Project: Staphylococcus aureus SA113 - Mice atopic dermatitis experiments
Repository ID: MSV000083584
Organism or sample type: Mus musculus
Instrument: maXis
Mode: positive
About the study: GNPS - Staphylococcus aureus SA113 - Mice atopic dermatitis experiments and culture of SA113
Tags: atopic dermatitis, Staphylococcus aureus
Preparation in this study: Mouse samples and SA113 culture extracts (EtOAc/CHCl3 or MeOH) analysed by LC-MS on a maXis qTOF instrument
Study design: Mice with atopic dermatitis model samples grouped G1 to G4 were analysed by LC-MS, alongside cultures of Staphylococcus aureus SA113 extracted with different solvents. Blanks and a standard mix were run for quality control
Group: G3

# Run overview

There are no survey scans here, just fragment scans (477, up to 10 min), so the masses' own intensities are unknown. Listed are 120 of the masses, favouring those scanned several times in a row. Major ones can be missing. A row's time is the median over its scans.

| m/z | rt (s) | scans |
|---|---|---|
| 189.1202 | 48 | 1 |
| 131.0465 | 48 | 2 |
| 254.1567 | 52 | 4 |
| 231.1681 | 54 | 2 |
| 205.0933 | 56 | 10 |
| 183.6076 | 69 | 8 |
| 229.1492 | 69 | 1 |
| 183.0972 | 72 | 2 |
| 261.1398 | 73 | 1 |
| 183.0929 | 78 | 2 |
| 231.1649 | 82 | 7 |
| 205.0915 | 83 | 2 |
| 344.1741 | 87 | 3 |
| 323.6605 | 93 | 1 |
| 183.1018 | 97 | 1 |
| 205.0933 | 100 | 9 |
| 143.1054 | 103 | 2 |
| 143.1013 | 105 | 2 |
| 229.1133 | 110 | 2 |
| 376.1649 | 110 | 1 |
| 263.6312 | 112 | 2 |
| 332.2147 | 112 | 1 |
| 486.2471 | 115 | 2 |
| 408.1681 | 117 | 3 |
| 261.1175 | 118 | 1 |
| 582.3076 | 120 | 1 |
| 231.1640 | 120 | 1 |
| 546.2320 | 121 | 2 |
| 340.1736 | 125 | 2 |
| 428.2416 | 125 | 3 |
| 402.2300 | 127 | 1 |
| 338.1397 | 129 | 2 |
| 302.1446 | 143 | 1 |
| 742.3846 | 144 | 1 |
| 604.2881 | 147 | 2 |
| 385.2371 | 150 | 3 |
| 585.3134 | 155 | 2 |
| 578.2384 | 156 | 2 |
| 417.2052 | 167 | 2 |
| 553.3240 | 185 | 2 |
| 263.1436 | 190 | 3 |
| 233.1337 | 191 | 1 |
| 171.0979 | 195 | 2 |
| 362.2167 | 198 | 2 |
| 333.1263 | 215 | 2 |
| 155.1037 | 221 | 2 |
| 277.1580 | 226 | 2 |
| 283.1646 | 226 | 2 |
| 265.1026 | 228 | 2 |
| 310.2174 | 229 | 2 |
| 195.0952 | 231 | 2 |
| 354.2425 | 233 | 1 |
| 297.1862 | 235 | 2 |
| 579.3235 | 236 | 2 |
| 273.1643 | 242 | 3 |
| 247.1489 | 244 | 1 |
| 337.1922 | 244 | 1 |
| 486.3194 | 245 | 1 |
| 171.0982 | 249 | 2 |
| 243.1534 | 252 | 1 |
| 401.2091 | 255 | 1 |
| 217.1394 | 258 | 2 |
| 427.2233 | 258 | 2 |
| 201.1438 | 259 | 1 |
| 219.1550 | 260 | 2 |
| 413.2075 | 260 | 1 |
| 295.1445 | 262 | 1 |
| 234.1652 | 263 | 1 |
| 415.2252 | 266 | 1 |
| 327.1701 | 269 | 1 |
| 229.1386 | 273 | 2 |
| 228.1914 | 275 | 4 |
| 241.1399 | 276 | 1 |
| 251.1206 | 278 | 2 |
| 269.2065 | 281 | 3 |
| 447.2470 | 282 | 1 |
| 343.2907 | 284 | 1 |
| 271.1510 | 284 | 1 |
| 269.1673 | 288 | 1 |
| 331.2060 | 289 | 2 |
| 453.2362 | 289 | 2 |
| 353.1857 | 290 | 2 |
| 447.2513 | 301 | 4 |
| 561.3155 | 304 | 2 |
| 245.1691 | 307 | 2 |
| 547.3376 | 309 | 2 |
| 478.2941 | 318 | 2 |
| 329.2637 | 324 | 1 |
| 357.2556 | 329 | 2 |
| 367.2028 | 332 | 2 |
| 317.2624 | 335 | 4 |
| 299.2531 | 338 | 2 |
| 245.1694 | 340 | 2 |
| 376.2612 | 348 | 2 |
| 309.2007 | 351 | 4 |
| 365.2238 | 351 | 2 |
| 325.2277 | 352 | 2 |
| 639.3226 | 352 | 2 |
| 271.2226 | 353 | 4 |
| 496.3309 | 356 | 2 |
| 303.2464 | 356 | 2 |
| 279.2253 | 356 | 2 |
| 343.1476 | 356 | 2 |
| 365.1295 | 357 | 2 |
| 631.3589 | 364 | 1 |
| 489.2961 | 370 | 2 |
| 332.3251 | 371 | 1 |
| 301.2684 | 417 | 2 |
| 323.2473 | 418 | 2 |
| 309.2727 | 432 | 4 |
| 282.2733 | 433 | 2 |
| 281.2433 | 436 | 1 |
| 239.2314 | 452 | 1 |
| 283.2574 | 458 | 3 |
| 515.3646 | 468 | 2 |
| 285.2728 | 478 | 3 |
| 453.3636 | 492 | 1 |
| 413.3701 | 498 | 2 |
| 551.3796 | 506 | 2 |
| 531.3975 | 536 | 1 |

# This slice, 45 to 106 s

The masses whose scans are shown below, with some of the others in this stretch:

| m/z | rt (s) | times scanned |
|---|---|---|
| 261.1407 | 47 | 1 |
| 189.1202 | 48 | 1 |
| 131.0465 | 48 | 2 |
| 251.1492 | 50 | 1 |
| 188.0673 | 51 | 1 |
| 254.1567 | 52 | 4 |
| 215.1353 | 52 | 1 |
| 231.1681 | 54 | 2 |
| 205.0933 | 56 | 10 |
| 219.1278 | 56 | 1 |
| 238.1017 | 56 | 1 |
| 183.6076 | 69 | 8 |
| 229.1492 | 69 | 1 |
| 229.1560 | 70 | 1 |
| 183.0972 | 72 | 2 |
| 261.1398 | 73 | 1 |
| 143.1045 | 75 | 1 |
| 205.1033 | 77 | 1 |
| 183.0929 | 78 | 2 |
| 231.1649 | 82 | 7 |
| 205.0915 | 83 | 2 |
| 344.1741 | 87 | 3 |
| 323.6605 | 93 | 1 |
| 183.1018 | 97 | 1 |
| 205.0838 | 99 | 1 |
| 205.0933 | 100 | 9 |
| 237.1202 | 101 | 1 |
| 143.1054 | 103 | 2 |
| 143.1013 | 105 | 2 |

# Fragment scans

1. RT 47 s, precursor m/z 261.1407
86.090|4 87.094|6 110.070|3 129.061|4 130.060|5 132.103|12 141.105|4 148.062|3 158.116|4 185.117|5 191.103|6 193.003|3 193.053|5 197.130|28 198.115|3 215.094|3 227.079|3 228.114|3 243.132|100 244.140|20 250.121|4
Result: Tentative composition C11H21N2O5+. A better scan would help confirm this.

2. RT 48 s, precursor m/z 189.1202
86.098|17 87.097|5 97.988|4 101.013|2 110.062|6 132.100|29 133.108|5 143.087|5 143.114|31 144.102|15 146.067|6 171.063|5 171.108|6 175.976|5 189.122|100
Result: Tentative composition C8H17N2O3+. A better scan would help confirm this.

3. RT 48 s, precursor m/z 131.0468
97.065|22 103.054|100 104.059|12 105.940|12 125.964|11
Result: Composition C9H7O+; not identified further. A better scan would help confirm this.
Annotated peaks:
  103.054: C8H7+ loss of CO
Possible structures for C9H8O2 [M+H-H2O]+ (probability):
  Cinnamic acid, O=C(O)C=Cc1ccccc1, p=0.17
  not listed, p=0.83

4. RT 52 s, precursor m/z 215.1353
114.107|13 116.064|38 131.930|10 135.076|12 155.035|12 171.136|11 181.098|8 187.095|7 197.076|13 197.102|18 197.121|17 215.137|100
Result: Tentative composition C10H19N2O3+. A better scan would help confirm this.

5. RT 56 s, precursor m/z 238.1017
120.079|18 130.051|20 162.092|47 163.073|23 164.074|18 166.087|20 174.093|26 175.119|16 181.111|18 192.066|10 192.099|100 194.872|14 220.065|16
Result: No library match. No confident formula. Losses from the precursor: CH2O2 to 192.099, C2H5NO2 to 163.073.

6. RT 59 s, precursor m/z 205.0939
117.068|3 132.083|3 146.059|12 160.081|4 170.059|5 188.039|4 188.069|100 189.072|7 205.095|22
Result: Likely Tryptophan, NC(Cc1c[nH]c2ccccc12)C(=O)O or a close isomer (C11H12N2O2, [M+H]+).
Annotated peaks:
  188.069: C11H10NO2+ loss of NH3
  170.059: C11H8NO+ loss of H2O + NH3
  146.059: C9H8NO+ loss of C2H5NO
Possible structures for C11H12N2O2 [M+H]+ (probability):
  Tryptophan, NC(Cc1c[nH]c2ccccc12)C(=O)O, p=0.41
  not listed, p=0.59

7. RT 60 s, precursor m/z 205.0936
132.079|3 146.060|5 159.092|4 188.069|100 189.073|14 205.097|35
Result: C11H13N2O2+; most likely C11H12N2O2 as [M+H]+. No structure assigned.
Annotated peaks:
  205.097: precursor
  188.069: C11H10NO2+ loss of NH3
  146.060: C9H8NO+ loss of C2H5NO
Possible structures for C11H12N2O2 [M+H]+ (probability):
  2-(1H-indol-3-ylmethylamino)acetic acid, O=C(O)CNCc1c[nH]c2ccccc12, p=0.13
  Tryptophan, NC(Cc1c[nH]c2ccccc12)C(=O)O, p=0.05
  not listed, p=0.82

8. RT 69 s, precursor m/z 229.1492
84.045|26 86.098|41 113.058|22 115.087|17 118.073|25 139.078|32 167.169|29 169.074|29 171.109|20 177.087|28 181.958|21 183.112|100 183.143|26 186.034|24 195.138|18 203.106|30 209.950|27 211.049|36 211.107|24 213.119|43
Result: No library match. No confident formula. Small ions: 86.098 C5H12N+.

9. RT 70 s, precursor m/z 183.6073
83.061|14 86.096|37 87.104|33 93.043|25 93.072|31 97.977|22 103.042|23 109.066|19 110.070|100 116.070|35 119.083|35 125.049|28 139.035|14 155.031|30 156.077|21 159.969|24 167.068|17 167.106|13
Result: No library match. No confident formula.

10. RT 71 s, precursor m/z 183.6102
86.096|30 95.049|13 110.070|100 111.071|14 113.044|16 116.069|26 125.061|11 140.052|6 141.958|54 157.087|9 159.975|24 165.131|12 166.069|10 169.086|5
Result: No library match. No confident formula.

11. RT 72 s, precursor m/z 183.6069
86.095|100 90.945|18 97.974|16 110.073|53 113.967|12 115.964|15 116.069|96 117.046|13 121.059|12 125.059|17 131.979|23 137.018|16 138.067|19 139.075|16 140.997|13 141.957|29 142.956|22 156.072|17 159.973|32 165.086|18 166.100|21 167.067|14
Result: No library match. No confident formula.

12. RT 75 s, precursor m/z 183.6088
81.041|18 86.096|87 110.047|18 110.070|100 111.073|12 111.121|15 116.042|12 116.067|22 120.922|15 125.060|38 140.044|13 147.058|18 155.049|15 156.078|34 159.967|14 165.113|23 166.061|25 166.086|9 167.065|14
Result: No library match. No confident formula.

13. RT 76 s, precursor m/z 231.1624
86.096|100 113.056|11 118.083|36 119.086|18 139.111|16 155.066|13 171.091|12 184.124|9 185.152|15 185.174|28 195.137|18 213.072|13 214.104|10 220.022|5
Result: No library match. No confident formula. Small ions: 86.096 C5H12N+.

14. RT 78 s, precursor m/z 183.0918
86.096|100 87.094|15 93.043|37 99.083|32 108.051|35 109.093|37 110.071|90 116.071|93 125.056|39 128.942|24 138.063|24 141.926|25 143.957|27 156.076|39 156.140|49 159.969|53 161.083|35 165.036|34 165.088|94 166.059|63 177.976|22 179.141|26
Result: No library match. No confident formula. Losses from the precursor: C2H2O3 to 109.093.

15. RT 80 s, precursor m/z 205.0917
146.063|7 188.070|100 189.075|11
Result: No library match. Formula candidates: C9H12F3N2+, score 0.11.

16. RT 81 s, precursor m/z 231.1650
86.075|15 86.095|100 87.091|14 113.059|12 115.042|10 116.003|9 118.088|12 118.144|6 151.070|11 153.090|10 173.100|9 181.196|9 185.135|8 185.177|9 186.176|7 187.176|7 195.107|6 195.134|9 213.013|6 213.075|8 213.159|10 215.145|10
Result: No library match. No confident formula. Small ions: 87.091 C4H11N2+.

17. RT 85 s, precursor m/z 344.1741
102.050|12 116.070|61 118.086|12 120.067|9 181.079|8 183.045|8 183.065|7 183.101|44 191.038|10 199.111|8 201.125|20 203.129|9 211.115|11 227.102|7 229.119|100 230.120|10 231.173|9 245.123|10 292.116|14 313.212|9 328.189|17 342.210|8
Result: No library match. No confident formula. Small ions: 118.086 C5H12NO2+, 116.070 C5H10NO2+.

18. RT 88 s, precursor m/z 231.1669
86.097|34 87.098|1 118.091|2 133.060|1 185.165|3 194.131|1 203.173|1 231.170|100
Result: Tentatively H-Ile-Val-OH, CCC(C)C(N)C(=O)NC(C(=O)O)C(C)C or a related isomer (C11H22N2O3, [M+H]+). Likely class: Carboxylic acids and derivatives.
Annotated peaks:
  231.170: precursor
  185.165: C10H21N2O+ loss of CH2O2
  86.097: C5H12N+ loss of C6H11NO3

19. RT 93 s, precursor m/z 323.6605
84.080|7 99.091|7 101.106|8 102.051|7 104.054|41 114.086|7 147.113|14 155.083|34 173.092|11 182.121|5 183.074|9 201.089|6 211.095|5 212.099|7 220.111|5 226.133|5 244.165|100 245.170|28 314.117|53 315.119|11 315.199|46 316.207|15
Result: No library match. No confident formula. Small ions: 99.091 C5H11N2+, 84.080 C5H10N+.

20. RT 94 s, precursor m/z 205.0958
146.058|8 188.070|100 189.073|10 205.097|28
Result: [M+H]+ of C11H12N2O2; best candidate, uncertain: Tryptophan, NC(Cc1c[nH]c2ccccc12)C(=O)O.
Annotated peaks:
  205.097: precursor
  188.070: C11H10NO2+ loss of NH3
Possible structures for C11H12N2O2 [M+H]+ (probability):
  Tryptophan, NC(Cc1c[nH]c2ccccc12)C(=O)O, p=0.67
  not listed, p=0.33

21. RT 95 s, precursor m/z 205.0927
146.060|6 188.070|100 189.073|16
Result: C11H13N2O2+; most likely C11H12N2O2 as [M+H]+. No structure assigned.
Annotated peaks:
  188.070: C11H10NO2+ loss of NH3
  146.060: C9H8NO+ loss of C2H5NO
Possible structures for C11H12N2O2 [M+H]+ (probability):
  2-(1H-indol-3-ylmethylamino)acetic acid, O=C(O)CNCc1c[nH]c2ccccc12, p=0.13
  Tryptophan, NC(Cc1c[nH]c2ccccc12)C(=O)O, p=0.05
  not listed, p=0.82

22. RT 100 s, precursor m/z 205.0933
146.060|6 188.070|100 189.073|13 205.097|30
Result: C11H13N2O2+; most likely C11H12N2O2 as [M+H]+. No structure assigned.
Annotated peaks:
  205.097: precursor
  188.070: C11H10NO2+ loss of NH3
  146.060: C9H8NO+ loss of C2H5NO
Possible structures for C11H12N2O2 [M+H]+ (probability):
  2-(1H-indol-3-ylmethylamino)acetic acid, O=C(O)CNCc1c[nH]c2ccccc12, p=0.13
  Tryptophan, NC(Cc1c[nH]c2ccccc12)C(=O)O, p=0.05
  not listed, p=0.82

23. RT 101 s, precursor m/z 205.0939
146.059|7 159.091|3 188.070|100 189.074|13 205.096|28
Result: C11H13N2O2+; most likely C11H12N2O2 as [M+H]+. No structure assigned.
Annotated peaks:
  205.096: precursor
  188.070: C11H10NO2+ loss of NH3
  146.059: C9H8NO+ loss of C2H5NO
Possible structures for C11H12N2O2 [M+H]+ (probability):
  2-(1H-indol-3-ylmethylamino)acetic acid, O=C(O)CNCc1c[nH]c2ccccc12, p=0.13
  Tryptophan, NC(Cc1c[nH]c2ccccc12)C(=O)O, p=0.05
  not listed, p=0.82

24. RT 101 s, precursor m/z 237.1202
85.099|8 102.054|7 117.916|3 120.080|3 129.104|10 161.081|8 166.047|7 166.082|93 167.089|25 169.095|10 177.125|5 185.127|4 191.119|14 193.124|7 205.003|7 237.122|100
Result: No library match. No confident formula. Small ions: 102.054 C4H8NO2+.

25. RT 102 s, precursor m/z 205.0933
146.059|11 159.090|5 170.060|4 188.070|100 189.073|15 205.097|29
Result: [M+H]+ of C11H12N2O2; best candidate, uncertain: Tryptophan, NC(Cc1c[nH]c2ccccc12)C(=O)O.
Annotated peaks:
  205.097: precursor
  188.070: C11H10NO2+ loss of NH3
  159.090: C10H11N2+ loss of CH2O2
  146.059: C9H8NO+ loss of C2H5NO
Possible structures for C11H12N2O2 [M+H]+ (probability):
  Tryptophan, NC(Cc1c[nH]c2ccccc12)C(=O)O, p=0.68
  not listed, p=0.32

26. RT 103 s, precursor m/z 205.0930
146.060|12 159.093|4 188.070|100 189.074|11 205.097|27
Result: Likely Tryptophan, NC(Cc1c[nH]c2ccccc12)C(=O)O (C11H12N2O2, [M+H]+).
Annotated peaks:
  205.097: precursor
  188.070: C11H10NO2+ loss of NH3
  146.060: C9H8NO+ loss of C2H5NO
Possible structures for C11H12N2O2 [M+H]+ (probability):
  Tryptophan, NC(Cc1c[nH]c2ccccc12)C(=O)O, p=0.78
  not listed, p=0.22

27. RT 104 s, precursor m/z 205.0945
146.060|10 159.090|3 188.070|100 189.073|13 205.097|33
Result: [M+H]+ of C11H12N2O2; best candidate, uncertain: Tryptophan, NC(Cc1c[nH]c2ccccc12)C(=O)O.
Annotated peaks:
  205.097: precursor
  188.070: C11H10NO2+ loss of NH3
  146.060: C9H8NO+ loss of C2H5NO
Possible structures for C11H12N2O2 [M+H]+ (probability):
  Tryptophan, NC(Cc1c[nH]c2ccccc12)C(=O)O, p=0.67
  not listed, p=0.33

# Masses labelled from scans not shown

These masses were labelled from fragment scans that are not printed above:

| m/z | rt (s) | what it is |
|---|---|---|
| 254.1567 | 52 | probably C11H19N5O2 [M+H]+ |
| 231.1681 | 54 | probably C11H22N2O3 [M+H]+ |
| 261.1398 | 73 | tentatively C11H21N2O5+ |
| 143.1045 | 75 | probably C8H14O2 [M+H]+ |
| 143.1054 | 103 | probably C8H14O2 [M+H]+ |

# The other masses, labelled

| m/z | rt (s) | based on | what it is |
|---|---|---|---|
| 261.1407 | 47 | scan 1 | tentatively C11H21N2O5+ |
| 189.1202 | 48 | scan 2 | tentatively C8H17N2O3+ |
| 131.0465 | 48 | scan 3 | probably C9H7O+ |
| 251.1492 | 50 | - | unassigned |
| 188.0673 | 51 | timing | probably [M+H-NH3]+ of the molecule that gives 205.0933 (likely Tryptophan or an isomer) |
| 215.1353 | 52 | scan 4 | tentatively C10H19N2O3+ |
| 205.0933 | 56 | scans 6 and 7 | likely Tryptophan or an isomer, C11H12N2O2 [M+H]+ |
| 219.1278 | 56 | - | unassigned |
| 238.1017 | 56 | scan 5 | unassigned |
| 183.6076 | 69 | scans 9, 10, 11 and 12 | unassigned |
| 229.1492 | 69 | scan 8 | unassigned |
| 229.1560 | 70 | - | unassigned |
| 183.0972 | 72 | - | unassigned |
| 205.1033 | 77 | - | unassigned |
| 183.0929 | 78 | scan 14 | unassigned |
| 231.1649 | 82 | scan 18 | tentatively H-Ile-Val-OH or an isomer, C11H22N2O3 [M+H]+ |
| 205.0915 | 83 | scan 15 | unassigned |
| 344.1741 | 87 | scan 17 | unassigned |
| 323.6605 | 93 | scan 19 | unassigned |
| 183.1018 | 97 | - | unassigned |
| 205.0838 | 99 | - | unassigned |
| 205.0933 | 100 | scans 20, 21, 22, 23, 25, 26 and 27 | likely Tryptophan, C11H12N2O2 [M+H]+ |
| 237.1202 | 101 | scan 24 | unassigned |
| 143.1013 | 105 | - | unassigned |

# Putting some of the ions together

- At 56 s, 2 masses probably come from one molecule, likely Tryptophan or an isomer (C11H12N2O2): 205.0933 [M+H]+ and 188.0673 [M+H-NH3]+.